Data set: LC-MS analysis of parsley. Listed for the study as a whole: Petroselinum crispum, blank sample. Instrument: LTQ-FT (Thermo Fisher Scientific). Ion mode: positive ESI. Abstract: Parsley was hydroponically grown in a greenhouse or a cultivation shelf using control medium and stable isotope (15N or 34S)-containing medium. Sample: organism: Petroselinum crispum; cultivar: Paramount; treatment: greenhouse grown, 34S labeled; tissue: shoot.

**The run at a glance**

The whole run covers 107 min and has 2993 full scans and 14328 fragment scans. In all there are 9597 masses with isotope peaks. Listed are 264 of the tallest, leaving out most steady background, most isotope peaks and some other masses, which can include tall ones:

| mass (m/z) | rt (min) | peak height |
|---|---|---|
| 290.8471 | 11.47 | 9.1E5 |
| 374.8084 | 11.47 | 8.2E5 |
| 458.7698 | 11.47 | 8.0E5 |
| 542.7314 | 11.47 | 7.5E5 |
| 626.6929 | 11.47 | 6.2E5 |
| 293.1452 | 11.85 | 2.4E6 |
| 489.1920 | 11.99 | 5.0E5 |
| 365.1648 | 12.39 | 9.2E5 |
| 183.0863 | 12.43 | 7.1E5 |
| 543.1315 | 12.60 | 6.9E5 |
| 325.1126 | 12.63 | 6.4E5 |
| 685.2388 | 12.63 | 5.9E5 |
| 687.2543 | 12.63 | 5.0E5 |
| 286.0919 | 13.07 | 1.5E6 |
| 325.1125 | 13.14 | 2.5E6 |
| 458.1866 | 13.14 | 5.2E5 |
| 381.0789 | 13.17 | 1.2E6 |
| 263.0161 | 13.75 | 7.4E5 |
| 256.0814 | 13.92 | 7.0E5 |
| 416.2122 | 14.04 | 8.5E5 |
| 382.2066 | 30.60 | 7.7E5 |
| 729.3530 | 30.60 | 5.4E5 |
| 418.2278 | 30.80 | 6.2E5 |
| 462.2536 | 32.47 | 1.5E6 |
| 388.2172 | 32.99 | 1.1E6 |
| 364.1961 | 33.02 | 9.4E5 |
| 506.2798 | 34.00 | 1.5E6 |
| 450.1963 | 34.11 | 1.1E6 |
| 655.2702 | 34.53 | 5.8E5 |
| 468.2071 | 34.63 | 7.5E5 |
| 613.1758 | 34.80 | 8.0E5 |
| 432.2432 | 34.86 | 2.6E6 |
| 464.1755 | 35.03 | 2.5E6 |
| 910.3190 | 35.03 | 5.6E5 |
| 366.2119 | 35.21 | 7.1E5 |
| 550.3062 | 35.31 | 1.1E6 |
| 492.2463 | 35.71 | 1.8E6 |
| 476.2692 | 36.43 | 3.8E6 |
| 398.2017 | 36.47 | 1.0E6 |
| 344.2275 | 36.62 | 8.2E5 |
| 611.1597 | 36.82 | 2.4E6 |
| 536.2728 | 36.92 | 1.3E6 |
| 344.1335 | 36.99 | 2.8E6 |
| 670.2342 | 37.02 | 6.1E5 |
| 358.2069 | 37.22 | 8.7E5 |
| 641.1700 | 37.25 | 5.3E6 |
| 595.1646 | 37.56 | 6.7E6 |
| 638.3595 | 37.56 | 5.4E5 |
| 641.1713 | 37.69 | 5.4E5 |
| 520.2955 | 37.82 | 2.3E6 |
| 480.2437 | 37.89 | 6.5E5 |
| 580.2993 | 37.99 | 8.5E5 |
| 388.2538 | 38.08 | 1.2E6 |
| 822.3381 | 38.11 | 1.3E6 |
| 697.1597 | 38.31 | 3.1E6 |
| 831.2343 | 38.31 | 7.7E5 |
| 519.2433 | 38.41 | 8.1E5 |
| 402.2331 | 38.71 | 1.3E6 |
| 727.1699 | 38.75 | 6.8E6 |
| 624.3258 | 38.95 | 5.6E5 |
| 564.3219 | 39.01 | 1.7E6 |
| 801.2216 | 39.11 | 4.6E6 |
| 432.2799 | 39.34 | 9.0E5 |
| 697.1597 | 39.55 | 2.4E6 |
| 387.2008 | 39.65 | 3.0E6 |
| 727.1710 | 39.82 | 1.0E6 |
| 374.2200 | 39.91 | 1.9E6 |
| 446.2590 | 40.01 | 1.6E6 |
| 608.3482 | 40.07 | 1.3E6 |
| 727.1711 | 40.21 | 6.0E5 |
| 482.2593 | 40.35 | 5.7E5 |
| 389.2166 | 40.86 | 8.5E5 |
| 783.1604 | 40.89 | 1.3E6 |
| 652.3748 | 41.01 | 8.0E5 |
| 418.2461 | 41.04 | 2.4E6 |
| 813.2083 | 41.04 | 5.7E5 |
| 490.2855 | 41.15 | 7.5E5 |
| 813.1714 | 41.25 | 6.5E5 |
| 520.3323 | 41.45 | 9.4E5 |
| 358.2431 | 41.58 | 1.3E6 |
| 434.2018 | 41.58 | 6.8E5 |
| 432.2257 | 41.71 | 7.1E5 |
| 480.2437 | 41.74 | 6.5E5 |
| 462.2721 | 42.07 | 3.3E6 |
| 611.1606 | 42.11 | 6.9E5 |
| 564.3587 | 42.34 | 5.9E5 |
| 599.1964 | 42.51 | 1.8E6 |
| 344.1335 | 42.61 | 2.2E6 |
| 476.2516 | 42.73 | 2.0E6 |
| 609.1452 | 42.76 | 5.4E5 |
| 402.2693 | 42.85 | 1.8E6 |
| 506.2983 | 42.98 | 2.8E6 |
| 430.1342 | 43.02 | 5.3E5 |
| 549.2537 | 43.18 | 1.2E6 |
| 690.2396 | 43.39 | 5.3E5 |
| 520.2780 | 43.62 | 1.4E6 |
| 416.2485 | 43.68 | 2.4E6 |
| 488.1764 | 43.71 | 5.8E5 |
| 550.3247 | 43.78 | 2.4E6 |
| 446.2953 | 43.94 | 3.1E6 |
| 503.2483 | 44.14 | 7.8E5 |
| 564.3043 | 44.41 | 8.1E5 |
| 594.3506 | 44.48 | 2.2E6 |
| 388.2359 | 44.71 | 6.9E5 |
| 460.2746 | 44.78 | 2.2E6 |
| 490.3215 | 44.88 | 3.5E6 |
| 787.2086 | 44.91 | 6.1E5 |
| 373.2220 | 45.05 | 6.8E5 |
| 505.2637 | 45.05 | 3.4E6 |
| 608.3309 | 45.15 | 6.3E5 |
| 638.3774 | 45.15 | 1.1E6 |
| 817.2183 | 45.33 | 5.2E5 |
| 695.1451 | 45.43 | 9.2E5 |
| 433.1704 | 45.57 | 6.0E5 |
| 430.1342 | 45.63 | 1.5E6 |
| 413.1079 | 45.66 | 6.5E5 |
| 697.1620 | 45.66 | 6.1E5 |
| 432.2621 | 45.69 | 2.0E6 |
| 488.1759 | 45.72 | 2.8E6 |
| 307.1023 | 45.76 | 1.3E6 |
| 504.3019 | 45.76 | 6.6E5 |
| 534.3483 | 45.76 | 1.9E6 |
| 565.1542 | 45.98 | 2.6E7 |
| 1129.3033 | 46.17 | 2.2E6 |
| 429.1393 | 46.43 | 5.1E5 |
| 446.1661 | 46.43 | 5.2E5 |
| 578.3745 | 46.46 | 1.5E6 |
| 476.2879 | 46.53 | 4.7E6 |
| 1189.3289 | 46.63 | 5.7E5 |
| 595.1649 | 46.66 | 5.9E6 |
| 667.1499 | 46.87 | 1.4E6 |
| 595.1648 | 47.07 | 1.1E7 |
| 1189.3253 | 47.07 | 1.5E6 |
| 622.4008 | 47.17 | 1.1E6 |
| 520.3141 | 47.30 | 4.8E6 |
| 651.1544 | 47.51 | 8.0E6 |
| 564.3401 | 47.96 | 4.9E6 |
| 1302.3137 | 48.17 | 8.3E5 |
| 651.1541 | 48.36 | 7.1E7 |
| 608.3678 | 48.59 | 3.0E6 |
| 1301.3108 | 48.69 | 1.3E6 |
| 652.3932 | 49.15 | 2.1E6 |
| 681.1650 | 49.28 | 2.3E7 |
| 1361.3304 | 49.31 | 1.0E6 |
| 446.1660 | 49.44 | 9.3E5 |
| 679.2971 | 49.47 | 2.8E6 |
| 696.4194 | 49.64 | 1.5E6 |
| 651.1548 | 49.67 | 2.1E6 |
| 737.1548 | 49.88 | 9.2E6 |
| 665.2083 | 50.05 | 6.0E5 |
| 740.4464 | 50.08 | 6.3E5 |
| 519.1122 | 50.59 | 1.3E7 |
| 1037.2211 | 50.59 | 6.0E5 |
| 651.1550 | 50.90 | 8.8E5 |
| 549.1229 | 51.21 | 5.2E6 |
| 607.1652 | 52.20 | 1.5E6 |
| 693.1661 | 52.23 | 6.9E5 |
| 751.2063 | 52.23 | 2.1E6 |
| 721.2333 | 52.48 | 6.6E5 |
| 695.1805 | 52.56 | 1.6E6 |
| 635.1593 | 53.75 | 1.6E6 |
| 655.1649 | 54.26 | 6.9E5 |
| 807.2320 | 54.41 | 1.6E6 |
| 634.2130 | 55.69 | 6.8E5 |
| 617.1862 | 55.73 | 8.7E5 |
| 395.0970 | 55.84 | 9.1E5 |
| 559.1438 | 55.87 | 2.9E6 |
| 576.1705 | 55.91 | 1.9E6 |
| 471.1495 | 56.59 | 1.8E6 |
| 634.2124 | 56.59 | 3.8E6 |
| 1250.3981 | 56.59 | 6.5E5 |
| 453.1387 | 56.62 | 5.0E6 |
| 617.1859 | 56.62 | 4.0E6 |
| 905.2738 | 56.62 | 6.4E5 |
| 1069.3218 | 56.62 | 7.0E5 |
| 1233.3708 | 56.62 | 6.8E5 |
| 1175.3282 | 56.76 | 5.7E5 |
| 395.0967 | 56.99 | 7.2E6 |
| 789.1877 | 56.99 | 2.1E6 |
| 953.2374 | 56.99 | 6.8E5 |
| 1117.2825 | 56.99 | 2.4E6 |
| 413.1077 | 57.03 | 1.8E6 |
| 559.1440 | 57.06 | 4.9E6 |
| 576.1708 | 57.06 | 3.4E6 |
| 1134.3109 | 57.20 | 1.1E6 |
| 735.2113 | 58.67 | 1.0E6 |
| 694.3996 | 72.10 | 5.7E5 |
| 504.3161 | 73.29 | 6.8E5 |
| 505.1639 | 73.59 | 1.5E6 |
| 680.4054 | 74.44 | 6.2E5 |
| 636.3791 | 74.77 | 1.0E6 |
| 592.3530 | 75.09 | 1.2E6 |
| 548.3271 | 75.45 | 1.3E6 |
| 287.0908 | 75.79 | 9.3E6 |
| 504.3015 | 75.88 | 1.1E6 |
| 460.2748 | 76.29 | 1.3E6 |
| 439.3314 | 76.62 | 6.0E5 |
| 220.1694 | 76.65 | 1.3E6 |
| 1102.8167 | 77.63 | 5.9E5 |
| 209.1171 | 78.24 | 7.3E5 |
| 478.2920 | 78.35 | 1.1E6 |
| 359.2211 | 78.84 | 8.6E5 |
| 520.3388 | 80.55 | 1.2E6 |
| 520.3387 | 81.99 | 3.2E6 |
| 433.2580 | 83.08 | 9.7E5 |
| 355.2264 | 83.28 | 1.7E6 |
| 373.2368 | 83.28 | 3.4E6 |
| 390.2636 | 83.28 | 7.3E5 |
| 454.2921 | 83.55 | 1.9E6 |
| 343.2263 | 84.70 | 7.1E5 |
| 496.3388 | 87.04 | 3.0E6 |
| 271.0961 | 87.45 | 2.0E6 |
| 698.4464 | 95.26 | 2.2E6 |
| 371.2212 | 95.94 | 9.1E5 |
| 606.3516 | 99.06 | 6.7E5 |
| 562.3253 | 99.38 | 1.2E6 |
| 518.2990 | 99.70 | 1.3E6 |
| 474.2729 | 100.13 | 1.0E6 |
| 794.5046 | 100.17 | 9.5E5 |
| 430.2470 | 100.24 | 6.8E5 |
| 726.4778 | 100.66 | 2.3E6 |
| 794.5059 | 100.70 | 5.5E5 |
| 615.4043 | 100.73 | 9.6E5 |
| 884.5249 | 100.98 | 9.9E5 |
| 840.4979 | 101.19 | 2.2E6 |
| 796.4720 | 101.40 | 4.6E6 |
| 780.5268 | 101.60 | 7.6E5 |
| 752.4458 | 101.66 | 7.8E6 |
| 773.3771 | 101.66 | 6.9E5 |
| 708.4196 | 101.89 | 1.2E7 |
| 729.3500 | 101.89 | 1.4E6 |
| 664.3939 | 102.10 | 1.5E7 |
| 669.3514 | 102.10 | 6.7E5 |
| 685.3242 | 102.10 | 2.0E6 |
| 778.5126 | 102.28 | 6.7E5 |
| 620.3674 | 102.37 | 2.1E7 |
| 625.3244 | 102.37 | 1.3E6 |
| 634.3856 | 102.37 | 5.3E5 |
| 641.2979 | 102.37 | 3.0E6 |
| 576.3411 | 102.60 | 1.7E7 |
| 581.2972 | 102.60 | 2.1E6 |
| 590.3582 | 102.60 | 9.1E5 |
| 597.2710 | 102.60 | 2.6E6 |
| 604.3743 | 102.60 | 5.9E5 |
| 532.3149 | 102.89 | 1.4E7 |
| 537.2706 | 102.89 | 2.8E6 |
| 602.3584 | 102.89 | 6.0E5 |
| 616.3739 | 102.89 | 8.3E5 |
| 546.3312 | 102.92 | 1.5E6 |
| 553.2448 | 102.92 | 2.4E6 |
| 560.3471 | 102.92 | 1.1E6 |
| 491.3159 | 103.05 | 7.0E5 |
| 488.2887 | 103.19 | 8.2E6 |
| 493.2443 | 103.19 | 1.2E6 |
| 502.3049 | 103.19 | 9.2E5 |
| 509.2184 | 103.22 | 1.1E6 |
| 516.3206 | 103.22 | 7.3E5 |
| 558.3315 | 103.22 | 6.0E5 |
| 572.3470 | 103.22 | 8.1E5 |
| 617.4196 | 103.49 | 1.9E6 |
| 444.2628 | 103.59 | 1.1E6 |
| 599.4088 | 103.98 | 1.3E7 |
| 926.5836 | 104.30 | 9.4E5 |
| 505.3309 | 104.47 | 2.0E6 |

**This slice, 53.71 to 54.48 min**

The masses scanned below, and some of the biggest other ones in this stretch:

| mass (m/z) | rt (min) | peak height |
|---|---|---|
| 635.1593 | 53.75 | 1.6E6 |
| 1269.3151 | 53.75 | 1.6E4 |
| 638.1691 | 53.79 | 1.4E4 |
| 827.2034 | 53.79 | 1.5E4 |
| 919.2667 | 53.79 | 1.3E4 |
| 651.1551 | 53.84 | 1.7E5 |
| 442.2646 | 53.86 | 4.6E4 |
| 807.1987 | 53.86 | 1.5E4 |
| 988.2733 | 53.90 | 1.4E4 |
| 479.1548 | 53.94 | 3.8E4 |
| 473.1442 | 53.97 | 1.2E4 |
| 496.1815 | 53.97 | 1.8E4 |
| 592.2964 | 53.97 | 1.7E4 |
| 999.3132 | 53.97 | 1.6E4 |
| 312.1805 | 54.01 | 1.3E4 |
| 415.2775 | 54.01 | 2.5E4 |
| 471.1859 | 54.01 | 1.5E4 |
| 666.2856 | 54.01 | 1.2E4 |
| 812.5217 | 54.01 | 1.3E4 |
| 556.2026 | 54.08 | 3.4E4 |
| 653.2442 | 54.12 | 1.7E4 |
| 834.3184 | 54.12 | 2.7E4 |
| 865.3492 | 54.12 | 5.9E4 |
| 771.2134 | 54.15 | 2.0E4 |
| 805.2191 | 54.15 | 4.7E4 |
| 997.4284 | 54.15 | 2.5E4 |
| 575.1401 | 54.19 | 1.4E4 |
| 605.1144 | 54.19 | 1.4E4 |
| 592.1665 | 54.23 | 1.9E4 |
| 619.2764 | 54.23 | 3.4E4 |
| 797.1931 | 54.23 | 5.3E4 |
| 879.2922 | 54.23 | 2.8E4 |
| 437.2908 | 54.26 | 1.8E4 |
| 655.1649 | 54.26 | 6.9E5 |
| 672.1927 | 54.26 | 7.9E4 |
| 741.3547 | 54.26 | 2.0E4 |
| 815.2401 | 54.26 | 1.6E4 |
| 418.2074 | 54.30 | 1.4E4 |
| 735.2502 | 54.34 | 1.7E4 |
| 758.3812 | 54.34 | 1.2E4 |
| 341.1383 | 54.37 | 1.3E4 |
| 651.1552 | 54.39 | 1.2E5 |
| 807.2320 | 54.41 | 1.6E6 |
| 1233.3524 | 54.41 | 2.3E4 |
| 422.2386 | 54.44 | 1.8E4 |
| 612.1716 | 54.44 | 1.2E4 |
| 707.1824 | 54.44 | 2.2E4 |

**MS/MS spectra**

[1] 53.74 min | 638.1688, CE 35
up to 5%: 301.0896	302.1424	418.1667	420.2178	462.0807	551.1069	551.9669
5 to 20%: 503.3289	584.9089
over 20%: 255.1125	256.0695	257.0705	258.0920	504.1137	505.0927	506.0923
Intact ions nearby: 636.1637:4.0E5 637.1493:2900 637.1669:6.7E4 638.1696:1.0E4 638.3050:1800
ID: Tentative formulas, best first: C20H36N3O18S+ 0.27.

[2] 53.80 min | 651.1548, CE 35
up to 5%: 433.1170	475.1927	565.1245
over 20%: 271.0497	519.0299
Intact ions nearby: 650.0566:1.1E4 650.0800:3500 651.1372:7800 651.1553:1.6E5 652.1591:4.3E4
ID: The ion is C29H31O17+. This scan alone may not settle the call. Some main peaks are unassigned, so the spectrum may be mixed.

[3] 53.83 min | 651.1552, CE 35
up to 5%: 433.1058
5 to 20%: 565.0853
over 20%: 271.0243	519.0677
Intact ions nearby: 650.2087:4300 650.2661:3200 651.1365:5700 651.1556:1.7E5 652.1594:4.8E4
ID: The ion is C29H31O17+. This scan alone may not settle the call. (p = 0.98)

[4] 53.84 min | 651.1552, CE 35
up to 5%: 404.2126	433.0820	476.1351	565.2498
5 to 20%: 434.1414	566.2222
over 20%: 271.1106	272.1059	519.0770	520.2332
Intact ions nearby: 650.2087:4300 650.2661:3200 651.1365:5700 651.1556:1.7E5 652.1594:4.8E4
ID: The ion is C29H31O17+. This scan alone may not settle the call.

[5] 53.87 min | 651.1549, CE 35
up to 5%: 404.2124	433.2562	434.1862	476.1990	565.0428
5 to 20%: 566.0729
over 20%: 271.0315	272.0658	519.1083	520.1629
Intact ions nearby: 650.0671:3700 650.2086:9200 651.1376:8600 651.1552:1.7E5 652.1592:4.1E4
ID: The ion is C29H31O17+. This scan alone may not settle the call.

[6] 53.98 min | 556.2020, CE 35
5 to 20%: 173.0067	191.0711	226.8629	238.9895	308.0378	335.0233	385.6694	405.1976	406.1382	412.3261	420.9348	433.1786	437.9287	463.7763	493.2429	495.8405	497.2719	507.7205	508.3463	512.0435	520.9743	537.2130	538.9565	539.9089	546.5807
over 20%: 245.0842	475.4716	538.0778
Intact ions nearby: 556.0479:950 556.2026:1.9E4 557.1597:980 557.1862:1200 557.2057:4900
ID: Tentative composition C25H34NO13+. Some main peaks are unassigned, so the spectrum may be mixed.

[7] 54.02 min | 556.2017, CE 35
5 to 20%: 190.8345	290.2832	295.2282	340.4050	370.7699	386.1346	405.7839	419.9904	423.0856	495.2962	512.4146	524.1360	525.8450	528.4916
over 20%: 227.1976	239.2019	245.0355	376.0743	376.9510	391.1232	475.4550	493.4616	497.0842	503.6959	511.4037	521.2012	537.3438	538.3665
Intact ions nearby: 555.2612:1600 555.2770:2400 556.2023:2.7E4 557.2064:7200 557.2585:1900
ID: Tentative composition C25H34NO13+. This scan alone may not settle the call. Some main peaks are unassigned, so the spectrum may be mixed.

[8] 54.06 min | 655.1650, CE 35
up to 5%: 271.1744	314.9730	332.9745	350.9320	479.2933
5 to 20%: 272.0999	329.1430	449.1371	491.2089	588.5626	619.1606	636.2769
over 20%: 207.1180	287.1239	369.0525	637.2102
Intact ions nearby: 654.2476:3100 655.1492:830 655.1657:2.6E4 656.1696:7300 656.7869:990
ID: Tentative composition C32H31O15+. This scan alone may not settle the call. Some main peaks are unassigned, so the spectrum may be mixed.

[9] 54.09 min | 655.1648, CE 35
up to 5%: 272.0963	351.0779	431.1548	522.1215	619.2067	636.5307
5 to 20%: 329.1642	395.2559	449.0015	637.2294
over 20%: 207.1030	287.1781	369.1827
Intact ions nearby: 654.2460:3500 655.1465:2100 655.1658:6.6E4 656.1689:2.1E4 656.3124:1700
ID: Tentative composition C32H31O15+. This scan alone may not settle the call.

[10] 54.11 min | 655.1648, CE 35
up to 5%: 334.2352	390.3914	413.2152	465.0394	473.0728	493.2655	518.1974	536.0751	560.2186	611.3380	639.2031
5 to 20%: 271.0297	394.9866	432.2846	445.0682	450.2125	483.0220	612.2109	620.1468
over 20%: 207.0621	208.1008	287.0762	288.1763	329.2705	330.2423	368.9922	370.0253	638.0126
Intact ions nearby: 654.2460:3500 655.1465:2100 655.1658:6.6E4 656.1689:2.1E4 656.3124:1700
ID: Tentative composition C32H31O15+. This scan alone may not settle the call. Some main peaks are unassigned, so the spectrum may be mixed.

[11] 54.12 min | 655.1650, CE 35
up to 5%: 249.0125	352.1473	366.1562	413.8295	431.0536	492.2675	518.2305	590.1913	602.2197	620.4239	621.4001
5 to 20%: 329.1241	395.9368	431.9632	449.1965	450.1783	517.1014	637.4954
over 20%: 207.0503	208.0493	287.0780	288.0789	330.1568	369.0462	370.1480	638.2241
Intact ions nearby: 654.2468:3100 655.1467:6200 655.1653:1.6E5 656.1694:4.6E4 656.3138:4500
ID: Tentative composition C32H31O15+. This scan alone may not settle the call.

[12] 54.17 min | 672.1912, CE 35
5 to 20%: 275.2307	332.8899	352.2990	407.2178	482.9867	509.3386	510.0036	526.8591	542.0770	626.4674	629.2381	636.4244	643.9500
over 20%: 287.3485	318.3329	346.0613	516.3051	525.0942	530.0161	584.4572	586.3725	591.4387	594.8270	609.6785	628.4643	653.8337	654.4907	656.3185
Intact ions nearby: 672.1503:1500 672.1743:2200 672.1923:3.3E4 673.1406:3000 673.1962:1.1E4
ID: Tentative composition C32H34NO15+. Another ion of the same compound would help confirm this. Some main peaks are unassigned, so the spectrum may be mixed.

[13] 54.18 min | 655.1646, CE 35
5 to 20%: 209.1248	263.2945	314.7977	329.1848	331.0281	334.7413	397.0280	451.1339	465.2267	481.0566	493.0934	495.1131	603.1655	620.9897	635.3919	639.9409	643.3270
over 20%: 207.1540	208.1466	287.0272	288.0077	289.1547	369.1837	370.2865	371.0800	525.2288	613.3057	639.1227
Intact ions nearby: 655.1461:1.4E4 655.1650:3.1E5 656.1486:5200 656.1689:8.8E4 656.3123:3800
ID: Tentative composition C32H31O15+. This scan alone may not settle the call. Some main peaks are unassigned, so the spectrum may be mixed.

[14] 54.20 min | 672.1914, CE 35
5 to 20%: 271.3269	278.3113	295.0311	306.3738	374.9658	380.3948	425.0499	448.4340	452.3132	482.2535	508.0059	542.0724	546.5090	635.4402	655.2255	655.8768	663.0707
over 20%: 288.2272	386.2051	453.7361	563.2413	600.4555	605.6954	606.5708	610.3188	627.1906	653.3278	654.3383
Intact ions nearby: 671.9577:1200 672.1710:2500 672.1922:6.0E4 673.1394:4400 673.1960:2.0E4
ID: Tentative composition C32H34NO15+. Another ion of the same compound would help confirm this. Some main peaks are unassigned, so the spectrum may be mixed.

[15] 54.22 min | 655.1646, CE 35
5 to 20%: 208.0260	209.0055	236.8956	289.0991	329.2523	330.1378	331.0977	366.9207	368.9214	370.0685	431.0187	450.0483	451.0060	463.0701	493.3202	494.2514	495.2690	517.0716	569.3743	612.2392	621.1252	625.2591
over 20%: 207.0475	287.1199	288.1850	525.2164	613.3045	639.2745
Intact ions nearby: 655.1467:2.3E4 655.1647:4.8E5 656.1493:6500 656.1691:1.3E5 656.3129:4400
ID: Tentative composition C32H31O15+. This scan alone may not settle the call. Some main peaks are unassigned, so the spectrum may be mixed.

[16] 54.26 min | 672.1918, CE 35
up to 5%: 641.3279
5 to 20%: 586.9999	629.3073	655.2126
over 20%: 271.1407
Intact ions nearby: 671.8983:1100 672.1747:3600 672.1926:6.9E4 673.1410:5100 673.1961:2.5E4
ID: Tentative composition C32H34NO15+. Another ion of the same compound would help confirm this. (p = 0.78).
Peak assignments: 271.1407 = C13H21NO5+•

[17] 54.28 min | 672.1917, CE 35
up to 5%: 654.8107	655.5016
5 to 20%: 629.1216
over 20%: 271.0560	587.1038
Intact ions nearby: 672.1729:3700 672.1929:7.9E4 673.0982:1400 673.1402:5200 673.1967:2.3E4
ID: Tentative composition C32H34NO15+. Another ion of the same compound would help confirm this.

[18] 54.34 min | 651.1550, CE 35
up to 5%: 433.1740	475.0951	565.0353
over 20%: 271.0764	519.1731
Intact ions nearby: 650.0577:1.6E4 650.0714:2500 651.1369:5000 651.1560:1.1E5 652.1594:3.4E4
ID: The ion is C29H31O17+. This scan alone may not settle the call. (p = 0.98).
Peak assignments: 271.0764 = C19H11O2+

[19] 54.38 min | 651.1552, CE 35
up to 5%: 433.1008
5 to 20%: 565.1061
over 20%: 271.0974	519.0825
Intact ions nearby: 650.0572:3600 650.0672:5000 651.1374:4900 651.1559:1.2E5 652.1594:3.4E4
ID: The ion is C29H31O17+. This scan alone may not settle the call. (p = 0.98).
Peak assignments: 271.0974 = C16H15O4+

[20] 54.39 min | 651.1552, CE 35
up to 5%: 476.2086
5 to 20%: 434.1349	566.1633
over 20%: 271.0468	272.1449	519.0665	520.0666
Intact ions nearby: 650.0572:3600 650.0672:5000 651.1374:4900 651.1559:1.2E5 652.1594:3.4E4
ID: The ion is C29H31O17+. This scan alone may not settle the call.

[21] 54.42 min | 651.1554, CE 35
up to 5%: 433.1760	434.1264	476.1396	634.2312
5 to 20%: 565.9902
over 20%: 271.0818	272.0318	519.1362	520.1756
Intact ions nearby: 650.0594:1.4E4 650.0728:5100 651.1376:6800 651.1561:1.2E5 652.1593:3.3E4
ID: The ion is C29H31O17+. This scan alone may not settle the call. (p = 0.98).
Peak assignments: 271.0818 = C12H15O7+ | 272.0318 = C14H8O6+• | 519.1362 = C21H27O15+ loss of C8H4O2

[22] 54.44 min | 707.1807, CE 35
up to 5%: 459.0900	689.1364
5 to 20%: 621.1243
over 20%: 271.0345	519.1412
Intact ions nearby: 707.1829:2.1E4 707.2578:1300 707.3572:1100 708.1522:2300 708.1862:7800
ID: Tentative formulas, best first: C26H36N4O17P+ 0.16.

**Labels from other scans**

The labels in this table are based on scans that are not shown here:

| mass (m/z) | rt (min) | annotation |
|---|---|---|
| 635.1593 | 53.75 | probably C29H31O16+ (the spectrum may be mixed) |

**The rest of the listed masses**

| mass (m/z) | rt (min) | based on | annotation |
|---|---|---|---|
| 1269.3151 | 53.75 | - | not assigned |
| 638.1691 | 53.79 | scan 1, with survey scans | probably an isotope peak of 635.1593 |
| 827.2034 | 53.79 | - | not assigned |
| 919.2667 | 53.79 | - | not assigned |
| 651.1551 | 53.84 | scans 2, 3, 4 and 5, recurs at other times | probably C29H31O17+ (the spectrum may be mixed) (perhaps background, or a peak's tail) |
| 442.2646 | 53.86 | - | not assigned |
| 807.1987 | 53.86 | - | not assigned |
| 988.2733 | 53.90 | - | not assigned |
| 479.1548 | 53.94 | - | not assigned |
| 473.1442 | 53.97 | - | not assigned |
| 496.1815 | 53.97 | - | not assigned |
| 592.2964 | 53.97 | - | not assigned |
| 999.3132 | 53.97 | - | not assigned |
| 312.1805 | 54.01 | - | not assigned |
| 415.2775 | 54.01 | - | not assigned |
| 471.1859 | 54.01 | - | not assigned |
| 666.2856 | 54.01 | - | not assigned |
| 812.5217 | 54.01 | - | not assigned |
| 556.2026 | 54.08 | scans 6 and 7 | tentatively C25H34NO13+ (the spectrum may be mixed) |
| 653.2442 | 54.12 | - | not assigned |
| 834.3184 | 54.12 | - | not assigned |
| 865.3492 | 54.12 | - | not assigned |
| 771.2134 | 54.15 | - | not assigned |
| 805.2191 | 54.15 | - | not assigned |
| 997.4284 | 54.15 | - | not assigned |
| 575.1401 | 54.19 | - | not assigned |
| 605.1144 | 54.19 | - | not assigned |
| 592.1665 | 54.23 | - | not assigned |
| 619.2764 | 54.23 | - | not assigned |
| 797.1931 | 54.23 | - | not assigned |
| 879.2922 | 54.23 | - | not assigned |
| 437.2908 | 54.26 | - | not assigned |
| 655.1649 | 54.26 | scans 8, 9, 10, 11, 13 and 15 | tentatively C32H31O15+ (the spectrum may be mixed) |
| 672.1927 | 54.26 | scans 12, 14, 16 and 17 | tentatively C32H34NO15+ (the spectrum may be mixed) |
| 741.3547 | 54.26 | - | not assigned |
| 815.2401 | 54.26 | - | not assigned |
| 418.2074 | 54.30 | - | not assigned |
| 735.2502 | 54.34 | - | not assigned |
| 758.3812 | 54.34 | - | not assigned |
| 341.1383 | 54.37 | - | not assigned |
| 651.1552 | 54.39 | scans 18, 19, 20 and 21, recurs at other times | probably C29H31O17+ (perhaps background, or a peak's tail) |
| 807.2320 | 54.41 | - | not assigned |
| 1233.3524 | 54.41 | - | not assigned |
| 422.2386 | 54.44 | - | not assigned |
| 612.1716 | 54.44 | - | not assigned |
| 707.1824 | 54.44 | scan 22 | not assigned |